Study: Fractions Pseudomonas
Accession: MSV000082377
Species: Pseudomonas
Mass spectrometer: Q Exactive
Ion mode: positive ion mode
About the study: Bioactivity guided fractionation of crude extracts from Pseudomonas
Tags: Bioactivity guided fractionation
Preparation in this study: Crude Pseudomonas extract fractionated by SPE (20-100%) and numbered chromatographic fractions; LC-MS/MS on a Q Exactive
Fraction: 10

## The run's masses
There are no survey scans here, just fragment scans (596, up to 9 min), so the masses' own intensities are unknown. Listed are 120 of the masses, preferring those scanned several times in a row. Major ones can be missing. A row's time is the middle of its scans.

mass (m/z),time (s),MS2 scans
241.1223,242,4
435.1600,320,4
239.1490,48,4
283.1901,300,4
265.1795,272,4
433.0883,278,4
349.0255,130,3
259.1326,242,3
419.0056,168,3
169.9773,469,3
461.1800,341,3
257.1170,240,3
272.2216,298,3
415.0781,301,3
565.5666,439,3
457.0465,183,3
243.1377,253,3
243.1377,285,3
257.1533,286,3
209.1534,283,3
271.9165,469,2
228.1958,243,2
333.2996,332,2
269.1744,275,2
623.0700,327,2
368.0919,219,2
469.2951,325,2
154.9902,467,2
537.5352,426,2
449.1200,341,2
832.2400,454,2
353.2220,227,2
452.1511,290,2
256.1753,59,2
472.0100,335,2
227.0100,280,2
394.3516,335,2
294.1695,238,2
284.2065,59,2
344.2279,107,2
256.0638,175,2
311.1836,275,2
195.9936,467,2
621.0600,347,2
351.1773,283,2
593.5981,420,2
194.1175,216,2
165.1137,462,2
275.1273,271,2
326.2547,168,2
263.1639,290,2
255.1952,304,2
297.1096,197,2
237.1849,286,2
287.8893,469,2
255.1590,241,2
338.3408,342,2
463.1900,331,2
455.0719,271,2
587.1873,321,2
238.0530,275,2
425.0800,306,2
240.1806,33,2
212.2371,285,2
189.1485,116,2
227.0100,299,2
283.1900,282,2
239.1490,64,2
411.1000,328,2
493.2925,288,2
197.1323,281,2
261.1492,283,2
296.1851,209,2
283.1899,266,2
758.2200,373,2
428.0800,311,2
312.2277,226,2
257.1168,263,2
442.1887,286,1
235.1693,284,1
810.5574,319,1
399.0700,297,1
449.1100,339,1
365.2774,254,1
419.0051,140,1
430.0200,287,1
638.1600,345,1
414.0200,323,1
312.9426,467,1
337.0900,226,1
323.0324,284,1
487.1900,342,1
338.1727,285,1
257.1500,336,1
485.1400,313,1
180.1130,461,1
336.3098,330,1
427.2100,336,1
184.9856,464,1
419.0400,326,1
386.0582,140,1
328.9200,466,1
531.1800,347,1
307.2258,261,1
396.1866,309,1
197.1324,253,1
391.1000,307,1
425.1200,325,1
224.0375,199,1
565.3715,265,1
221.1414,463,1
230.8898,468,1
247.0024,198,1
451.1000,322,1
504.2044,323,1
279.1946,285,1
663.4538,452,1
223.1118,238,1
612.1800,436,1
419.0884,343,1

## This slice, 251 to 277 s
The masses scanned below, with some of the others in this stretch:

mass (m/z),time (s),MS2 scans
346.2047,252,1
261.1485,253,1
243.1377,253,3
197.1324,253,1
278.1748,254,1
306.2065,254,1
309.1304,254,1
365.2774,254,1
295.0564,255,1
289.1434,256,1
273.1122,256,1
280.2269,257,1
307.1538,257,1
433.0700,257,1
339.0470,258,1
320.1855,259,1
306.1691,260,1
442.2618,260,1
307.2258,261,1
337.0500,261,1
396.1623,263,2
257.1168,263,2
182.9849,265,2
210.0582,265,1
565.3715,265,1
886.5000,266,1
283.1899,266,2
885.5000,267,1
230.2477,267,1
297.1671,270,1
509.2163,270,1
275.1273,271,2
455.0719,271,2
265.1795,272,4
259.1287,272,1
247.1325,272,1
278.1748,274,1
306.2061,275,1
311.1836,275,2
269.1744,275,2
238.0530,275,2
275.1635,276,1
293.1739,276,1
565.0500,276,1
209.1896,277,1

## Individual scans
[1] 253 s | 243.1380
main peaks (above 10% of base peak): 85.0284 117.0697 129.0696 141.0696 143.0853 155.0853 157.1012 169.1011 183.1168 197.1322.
The ion is C16H19O2+.
Fragment ions: 85.0284 = C4H5O2+; 117.0697 = C9H9+; 129.0696 = C10H9+; 141.0696 = C11H9+; 143.0853 = C11H11+; 155.0853 = C12H11+; 157.1012 = C12H13+; 169.1011 = C13H13+; 183.1168 = C14H15+; 197.1322 = C15H17+

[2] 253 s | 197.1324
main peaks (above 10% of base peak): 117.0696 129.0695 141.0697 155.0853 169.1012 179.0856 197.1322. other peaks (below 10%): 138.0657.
The ion is C15H17+.
Fragment ions: 117.0696 = C9H9+; 129.0695 = C10H9+; 141.0697 = C11H9+; 155.0853 = C12H11+; 169.1012 = C13H13+; 197.1322 = C15H17+ (precursor)

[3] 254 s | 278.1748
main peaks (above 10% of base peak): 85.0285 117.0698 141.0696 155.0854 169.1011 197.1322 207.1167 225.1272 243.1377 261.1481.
Likely formula C16H20O3 ([M+NH4]+, ion C16H24NO3+).
Fragment ions: 85.0285 = C4H5O2+; 117.0698 = C9H9+; 141.0696 = C11H9+; 169.1011 = C13H13+; 197.1322 = C15H17+; 207.1167 = C16H15+; 225.1272 = C16H17O+; 243.1377 = C16H19O2+; 261.1481 = C16H21O3+

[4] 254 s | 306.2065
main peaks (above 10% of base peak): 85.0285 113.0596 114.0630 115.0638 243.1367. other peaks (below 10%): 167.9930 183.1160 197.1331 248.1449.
The ion is C18H28NO3+.
Fragment ions: 85.0285 = C4H5O2+; 113.0596 = C6H9O2+; 197.1331 = C15H17+; 243.1367 = C16H19O2+

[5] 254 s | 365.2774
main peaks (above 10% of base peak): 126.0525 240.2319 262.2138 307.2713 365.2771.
Likely Lauramidopropyl betaine, CCCCCCCCCCCC(=O)NCCC[N+](C)(C)CC(=O)[O-] or a close isomer (C19H38N2O3, [M+Na]+). Class: Carboxylic acids and derivatives.
Fragment ions: 126.0525 = C4H9NNaO2+; 240.2319 = C15H30NO+; 262.2138 = C15H29NNaO+; 307.2713 = C17H36N2NaO+; 365.2771 = C19H38N2NaO3+ (precursor)

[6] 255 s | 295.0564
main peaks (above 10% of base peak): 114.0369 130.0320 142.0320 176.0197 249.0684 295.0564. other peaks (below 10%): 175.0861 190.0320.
Likely formula C13H14N2O2S2 ([M+H]+, ion C13H15N2O2S2+).
Fragment ions: 114.0369 = C5H8NS+; 130.0320 = C5H8NOS+; 142.0320 = C6H8NOS+; 175.0861 = C10H11N2O+; 176.0197 = C6H10NOS2+; 190.0320 = C10H8NOS+; 249.0684 = C12H13N2O2S+; 295.0564 = C13H15N2O2S2+ (precursor)
Chance of each structure for C13H14N2O2S2 [M+H]+: CN1C(=O)CSC1C1CSC(c2ccccc2O)=N1 (in silico): 0.19; something else: 0.81

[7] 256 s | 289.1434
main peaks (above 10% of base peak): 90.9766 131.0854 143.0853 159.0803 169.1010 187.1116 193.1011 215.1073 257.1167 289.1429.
The ion is C17H21O4+.
Fragment ions: 131.0854 = C10H11+; 143.0853 = C11H11+; 159.0803 = C11H11O+; 169.1010 = C13H13+; 187.1116 = C13H15O+; 193.1011 = C15H13+; 215.1073 = C14H15O2+; 257.1167 = C16H17O3+; 289.1429 = C17H21O4+ (precursor)

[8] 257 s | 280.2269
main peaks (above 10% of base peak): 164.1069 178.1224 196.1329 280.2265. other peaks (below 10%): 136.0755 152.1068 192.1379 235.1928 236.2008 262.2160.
Likely formula C17H29NO2 ([M+H]+, ion C17H30NO2+).
Fragment ions: 136.0755 = C8H10NO+; 152.1068 = C9H14NO+; 164.1069 = C10H14NO+; 178.1224 = C11H16NO+; 192.1379 = C12H18NO+; 196.1329 = C11H18NO2+; 235.1928 = C15H25NO+•; 236.2008 = C15H26NO+; 262.2160 = C17H28NO+; 280.2265 = C17H30NO2+ (precursor)

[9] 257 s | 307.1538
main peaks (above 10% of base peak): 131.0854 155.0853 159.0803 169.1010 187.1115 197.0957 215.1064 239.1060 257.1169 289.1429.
The ion is C17H23O5+.
Fragment ions: 131.0854 = C10H11+; 155.0853 = C12H11+; 159.0803 = C11H11O+; 169.1010 = C13H13+; 187.1115 = C13H15O+; 197.0957 = C14H13O+; 215.1064 = C14H15O2+; 239.1060 = C16H15O2+; 257.1169 = C16H17O3+; 289.1429 = C17H21O4+

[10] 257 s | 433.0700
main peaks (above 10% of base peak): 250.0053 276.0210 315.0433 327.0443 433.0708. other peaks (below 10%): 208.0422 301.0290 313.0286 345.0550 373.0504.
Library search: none. Formula: undetermined. Losses from the precursor: C2H4O2 to 373.0504, C5H8O4 to 301.0290.

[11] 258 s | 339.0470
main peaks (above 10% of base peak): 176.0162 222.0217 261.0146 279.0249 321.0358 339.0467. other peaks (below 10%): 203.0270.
Likely formula C14H14N2O4S2 ([M+H]+, ion C14H15N2O4S2+). Class: Carboxylic acids and derivatives.
Fragment ions: 176.0162 = C9H6NOS+; 203.0270 = C10H7N2OS+; 222.0217 = C10H8NO3S+; 261.0146 = C12H9N2OS2+; 279.0249 = C12H11N2O2S2+; 321.0358 = C14H13N2O3S2+; 339.0467 = C14H15N2O4S2+ (precursor)
Chance of each structure for C14H14N2O4S2 [M+H]+: COC(=O)C(CS)NC(=O)c1csc(-c2ccccc2O)n1 (in silico): 0.13; something else: 0.87

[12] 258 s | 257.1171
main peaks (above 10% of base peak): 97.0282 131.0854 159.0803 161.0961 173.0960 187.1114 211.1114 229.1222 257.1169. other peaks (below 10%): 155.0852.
The ion is C16H17O3+.
Fragment ions: 97.0282 = C5H5O2+; 131.0854 = C10H11+; 155.0852 = C12H11+; 159.0803 = C11H11O+; 161.0961 = C11H13O+; 173.0960 = C12H13O+; 187.1114 = C13H15O+; 211.1114 = C15H15O+; 229.1222 = C15H17O2+; 257.1169 = C16H17O3+ (precursor)

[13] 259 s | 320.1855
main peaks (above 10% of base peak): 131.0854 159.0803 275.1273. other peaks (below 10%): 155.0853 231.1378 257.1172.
Best ion formula, uncertain: C18H26NO4+.
Fragment ions: 131.0854 = C10H11+; 155.0853 = C12H11+; 159.0803 = C11H11O+; 231.1378 = C15H19O2+; 257.1172 = C16H17O3+; 275.1273 = C16H19O4+

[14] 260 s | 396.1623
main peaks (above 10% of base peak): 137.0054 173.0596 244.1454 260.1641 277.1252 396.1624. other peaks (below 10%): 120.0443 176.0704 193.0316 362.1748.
Likely formula C23H25NO3S ([M+H]+, ion C23H26NO3S+).
Fragment ions: 120.0443 = C7H6NO+; 137.0054 = C7H5OS+; 173.0596 = C11H9O2+; 176.0704 = C10H10NO2+; 193.0316 = C10H9O2S+; 244.1454 = C16H20O2+•; 260.1641 = C16H22NO2+; 277.1252 = C16H21O2S+; 362.1748 = C23H24NO3+; 396.1624 = C23H26NO3S+ (precursor)

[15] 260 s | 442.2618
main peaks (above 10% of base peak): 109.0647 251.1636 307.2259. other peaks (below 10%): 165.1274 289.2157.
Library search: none. Formula candidates: C23H40NO5S+, score 0.90. If right, neutral C23H39NO5S, [M+H]+. Under C23H40NO5S+: fragment formulas: 307.2259 C19H31O3+, 289.2157 C19H29O2+, 251.1636 C15H23O3+, 165.1274 C11H17O+, 109.0647 C7H9O+.

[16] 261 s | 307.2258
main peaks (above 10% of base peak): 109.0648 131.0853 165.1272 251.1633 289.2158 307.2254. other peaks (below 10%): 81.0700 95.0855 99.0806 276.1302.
The ion is C19H31O3+.
Fragment ions: 81.0700 = C6H9+; 95.0855 = C7H11+; 99.0806 = C6H11O+; 109.0648 = C7H9O+; 131.0853 = C10H11+; 165.1272 = C11H17O+; 251.1633 = C15H23O3+; 289.2158 = C19H29O2+; 307.2254 = C19H31O3+ (precursor)

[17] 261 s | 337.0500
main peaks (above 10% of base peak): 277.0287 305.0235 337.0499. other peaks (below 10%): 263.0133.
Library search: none. Formula candidates: C16H15Cl2N2O2+, score 0.51; C17H14NaO4S+, score 0.08. If right, neutral C16H14Cl2N2O2, [M+H]+. Under C16H15Cl2N2O2+: peaks explained: 305.0235 C15H11Cl2N2O+, 277.0287 C14H11Cl2N2+, 263.0133 C13H9Cl2N2+. Losses from the precursor: CH4O to 305.0235, C2H4O2 to 277.0287.

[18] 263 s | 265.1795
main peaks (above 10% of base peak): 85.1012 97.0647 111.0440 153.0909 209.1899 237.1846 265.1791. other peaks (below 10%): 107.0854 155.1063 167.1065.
The ion is C16H25O3+.
Fragment ions: 85.1012 = C6H13+; 97.0647 = C6H9O+; 107.0854 = C8H11+; 111.0440 = C6H7O2+; 153.0909 = C9H13O2+; 155.1063 = C9H15O2+; 167.1065 = C10H15O2+; 209.1899 = C14H25O+; 237.1846 = C15H25O2+; 265.1791 = C16H25O3+ (precursor)

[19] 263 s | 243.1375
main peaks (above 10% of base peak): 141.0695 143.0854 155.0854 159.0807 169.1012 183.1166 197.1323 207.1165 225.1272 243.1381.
Elutes with scan 3, and the two masses fit one molecule, C16H20O3, as [M+NH4]+ there and [M+H-H2O]+ here. So this ion is probably C16H19O2+.
Fragment ions: 141.0695 = C11H9+; 143.0854 = C11H11+; 155.0854 = C12H11+; 159.0807 = C11H11O+; 169.1012 = C13H13+; 183.1166 = C14H15+; 197.1323 = C15H17+; 207.1165 = C16H15+; 225.1272 = C16H17O+; 243.1381 = C16H19O2+ (precursor)
Chance of each structure: 6-[2-[(E)-3-hydroxybut-1-enyl]phenyl]hex-5-enoic acid, CC(O)C=Cc1ccccc1C=CCCCC(=O)O as [M+H-H2O]+: 0.38; O=C1CCC2(O1)C1CCC2Cc2ccccc2C1 as [M+H]+: 0.04; O=C(O)CCC1(O)C2CCC1Cc1ccccc1C2 as [M+H-H2O]+: 0.03; something else: 0.55

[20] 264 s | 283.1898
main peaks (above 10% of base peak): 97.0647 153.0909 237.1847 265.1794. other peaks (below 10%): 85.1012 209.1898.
The ion is C16H27O4+.
Fragment ions: 85.1012 = C6H13+; 97.0647 = C6H9O+; 153.0909 = C9H13O2+; 209.1898 = C14H25O+; 237.1847 = C15H25O2+; 265.1794 = C16H25O3+

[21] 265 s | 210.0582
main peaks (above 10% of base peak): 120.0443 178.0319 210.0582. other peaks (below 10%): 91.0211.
Likely formula C10H11NO2S ([M+H]+, ion C10H12NO2S+).
Fragment ions: 91.0211 = C3H7OS+; 120.0443 = C7H6NO+; 178.0319 = C9H8NOS+; 210.0582 = C10H12NO2S+ (precursor)
Chance of each structure for C10H11NO2S [M+H]+: COC1CSC(c2ccccc2O)=N1 (in silico): 0.15; Aerugine, OCC1CSC(c2ccccc2O)=N1: 0.09; something else: 0.76

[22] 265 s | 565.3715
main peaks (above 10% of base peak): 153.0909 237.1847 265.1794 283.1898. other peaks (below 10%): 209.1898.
The ion is C32H53O8+.
Fragment ions: 153.0909 = C9H13O2+; 209.1898 = C14H25O+; 237.1847 = C15H25O2+; 265.1794 = C16H25O3+; 283.1898 = C16H27O4+

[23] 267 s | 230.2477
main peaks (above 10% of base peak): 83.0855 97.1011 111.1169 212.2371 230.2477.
Likely formula C14H31NO ([M+H]+, ion C14H32NO+).
Fragment ions: 83.0855 = C6H11+; 97.1011 = C7H13+; 111.1169 = C8H15+; 212.2371 = C14H30N+; 230.2477 = C14H32NO+ (precursor)

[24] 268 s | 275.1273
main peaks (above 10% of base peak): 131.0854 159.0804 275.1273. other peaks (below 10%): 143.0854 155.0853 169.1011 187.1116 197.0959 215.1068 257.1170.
The ion is C16H19O4+.
Fragment ions: 131.0854 = C10H11+; 143.0854 = C11H11+; 155.0853 = C12H11+; 159.0804 = C11H11O+; 169.1011 = C13H13+; 187.1116 = C13H15O+; 197.0959 = C14H13O+; 215.1068 = C14H15O2+; 257.1170 = C16H17O3+; 275.1273 = C16H19O4+ (precursor)

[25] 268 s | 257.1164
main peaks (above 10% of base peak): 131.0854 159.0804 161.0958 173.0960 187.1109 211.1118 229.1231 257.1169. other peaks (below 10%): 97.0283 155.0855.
The ion is C16H17O3+.
Fragment ions: 97.0283 = C5H5O2+; 131.0854 = C10H11+; 155.0855 = C12H11+; 159.0804 = C11H11O+; 161.0958 = C11H13O+; 173.0960 = C12H13O+; 187.1109 = C13H15O+; 211.1118 = C15H15O+; 229.1231 = C15H17O2+; 257.1169 = C16H17O3+ (precursor)

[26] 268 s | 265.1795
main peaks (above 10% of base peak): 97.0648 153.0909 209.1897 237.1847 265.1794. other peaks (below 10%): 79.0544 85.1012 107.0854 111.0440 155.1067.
The ion is C16H25O3+.
Fragment ions: 79.0544 = C6H7+; 85.1012 = C6H13+; 97.0648 = C6H9O+; 107.0854 = C8H11+; 111.0440 = C6H7O2+; 153.0909 = C9H13O2+; 155.1067 = C9H15O2+; 209.1897 = C14H25O+; 237.1847 = C15H25O2+; 265.1794 = C16H25O3+ (precursor)

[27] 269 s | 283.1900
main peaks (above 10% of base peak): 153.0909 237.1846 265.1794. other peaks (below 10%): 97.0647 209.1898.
The ion is C16H27O4+.
Fragment ions: 97.0647 = C6H9O+; 153.0909 = C9H13O2+; 209.1898 = C14H25O+; 237.1846 = C15H25O2+; 265.1794 = C16H25O3+

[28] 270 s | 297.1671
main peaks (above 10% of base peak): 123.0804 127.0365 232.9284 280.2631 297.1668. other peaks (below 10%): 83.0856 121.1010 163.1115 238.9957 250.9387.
The ion is C14H26NaO5+. Another ion of the same compound would help confirm this.

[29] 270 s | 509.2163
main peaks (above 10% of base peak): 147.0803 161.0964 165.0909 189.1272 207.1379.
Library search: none. Formula candidates: C29H33O8+, score 0.77; C21H37N2O10S+, score 0.14. Under C29H33O8+: assigned product ions: 207.1379 C13H19O2+, 189.1272 C13H17O+, 165.0909 C10H13O2+, 161.0964 C11H13O+, 147.0803 C10H11O+.

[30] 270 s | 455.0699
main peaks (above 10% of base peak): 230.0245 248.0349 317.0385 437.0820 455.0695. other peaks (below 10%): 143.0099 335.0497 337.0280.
Likely formula C20H20N2O5S2 ([M+Na]+, ion C20H20N2NaO5S2+). Another ion of the same compound would help confirm this.
Fragment ions: 143.0099 = C7H4NaO2+; 455.0695 = C20H20N2NaO5S2+ (precursor)

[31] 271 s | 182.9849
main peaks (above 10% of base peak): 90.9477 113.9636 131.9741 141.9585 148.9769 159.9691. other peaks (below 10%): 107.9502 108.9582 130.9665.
Reads as inorganic or metal-containing ion.

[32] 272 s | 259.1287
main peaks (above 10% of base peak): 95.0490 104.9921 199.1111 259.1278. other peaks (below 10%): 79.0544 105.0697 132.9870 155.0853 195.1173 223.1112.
Best ion formula, uncertain: C11H19N2O5+. The call may need more than this one scan.
Fragment ions: 79.0544 = C6H7+; 95.0490 = C6H7O+; 105.0697 = C8H9+; 132.9870 = C2HN2O5+; 259.1278 = C11H19N2O5+ (precursor)

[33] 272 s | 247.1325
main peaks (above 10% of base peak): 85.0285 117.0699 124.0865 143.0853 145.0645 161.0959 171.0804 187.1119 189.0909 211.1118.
Likely formula C15H18O3 ([M+H]+, ion C15H19O3+).
Fragment ions: 85.0285 = C4H5O2+; 117.0699 = C9H9+; 143.0853 = C11H11+; 145.0645 = C10H9O+; 161.0959 = C11H13O+; 171.0804 = C12H11O+; 187.1119 = C13H15O+; 189.0909 = C12H13O2+; 211.1118 = C15H15O+
Chance of each structure for C15H18O3 [M+H]+: 4-phenylnonane-2,5,8-trione, CC(=O)CCC(=O)C(CC(C)=O)c1ccccc1: 0.10; CC(=O)CCc1cccc2c1CC(CCC=O)O2: 0.07; something else: 0.83

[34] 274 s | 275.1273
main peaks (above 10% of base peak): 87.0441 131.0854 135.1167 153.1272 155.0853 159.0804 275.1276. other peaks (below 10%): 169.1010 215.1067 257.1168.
The ion is C16H19O4+.
Fragment ions: 87.0441 = C4H7O2+; 131.0854 = C10H11+; 135.1167 = C10H15+; 155.0853 = C12H11+; 159.0804 = C11H11O+; 169.1010 = C13H13+; 215.1067 = C14H15O2+; 257.1168 = C16H17O3+; 275.1276 = C16H19O4+ (precursor)

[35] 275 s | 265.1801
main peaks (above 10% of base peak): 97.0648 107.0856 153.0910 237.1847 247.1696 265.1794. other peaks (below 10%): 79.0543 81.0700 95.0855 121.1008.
The ion is C16H25O3+.
Fragment ions: 79.0543 = C6H7+; 81.0700 = C6H9+; 95.0855 = C7H11+; 97.0648 = C6H9O+; 107.0856 = C8H11+; 121.1008 = C9H13+; 153.0910 = C9H13O2+; 237.1847 = C15H25O2+; 247.1696 = C16H23O2+; 265.1794 = C16H25O3+ (precursor)

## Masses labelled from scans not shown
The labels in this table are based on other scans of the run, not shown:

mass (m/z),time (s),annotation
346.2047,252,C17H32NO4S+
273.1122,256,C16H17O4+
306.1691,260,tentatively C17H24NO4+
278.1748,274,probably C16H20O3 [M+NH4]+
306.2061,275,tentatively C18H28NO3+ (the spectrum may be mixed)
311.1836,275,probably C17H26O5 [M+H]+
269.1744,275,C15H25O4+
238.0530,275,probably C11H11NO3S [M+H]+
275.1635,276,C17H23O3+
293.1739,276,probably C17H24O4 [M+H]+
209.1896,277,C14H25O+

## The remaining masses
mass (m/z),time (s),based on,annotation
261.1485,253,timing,probably [M+H]+ of the molecule that gives 278.1748 (C16H20O3)
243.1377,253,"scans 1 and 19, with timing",probably [M+H-H2O]+ of the molecule that gives 278.1748 (C16H20O3)
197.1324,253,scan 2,C15H17+
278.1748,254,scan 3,probably C16H20O3 [M+NH4]+
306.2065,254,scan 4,C18H28NO3+
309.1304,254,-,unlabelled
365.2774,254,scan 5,"likely Lauramidopropyl betaine or an isomer, C19H38N2O3 [M+Na]+, usually a lab contaminant"
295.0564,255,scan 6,probably C13H14N2O2S2 [M+H]+
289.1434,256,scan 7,C17H21O4+
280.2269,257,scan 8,probably C17H29NO2 [M+H]+
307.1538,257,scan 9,C17H23O5+
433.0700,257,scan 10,unlabelled
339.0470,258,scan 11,probably C14H14N2O4S2 [M+H]+
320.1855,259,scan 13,tentatively C18H26NO4+
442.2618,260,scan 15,unlabelled
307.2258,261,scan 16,C19H31O3+
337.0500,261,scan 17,unlabelled
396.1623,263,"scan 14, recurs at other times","probably C23H25NO3S [M+H]+ (perhaps background, or a peak's tail)"
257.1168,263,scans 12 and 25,C16H17O3+
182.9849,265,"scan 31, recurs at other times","probably an inorganic or metal-containing ion (perhaps background, or a peak's tail)"
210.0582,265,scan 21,probably C10H11NO2S [M+H]+
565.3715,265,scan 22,C32H53O8+
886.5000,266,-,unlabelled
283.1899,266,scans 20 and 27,C16H27O4+
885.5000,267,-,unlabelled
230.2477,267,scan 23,probably C14H31NO [M+H]+
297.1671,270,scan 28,probably C14H26NaO5+
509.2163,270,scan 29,unlabelled
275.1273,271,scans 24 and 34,C16H19O4+
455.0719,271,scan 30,probably C20H20N2O5S2 [M+Na]+
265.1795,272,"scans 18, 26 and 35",C16H25O3+
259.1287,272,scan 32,tentatively C11H19N2O5+
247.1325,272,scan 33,probably C15H18O3 [M+H]+
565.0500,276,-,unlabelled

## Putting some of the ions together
- At 254 s, 3 masses probably come from one molecule, C16H20O3: 278.1748 [M+NH4]+, 261.1485 [M+H]+ and 243.1377 [M+H-H2O]+.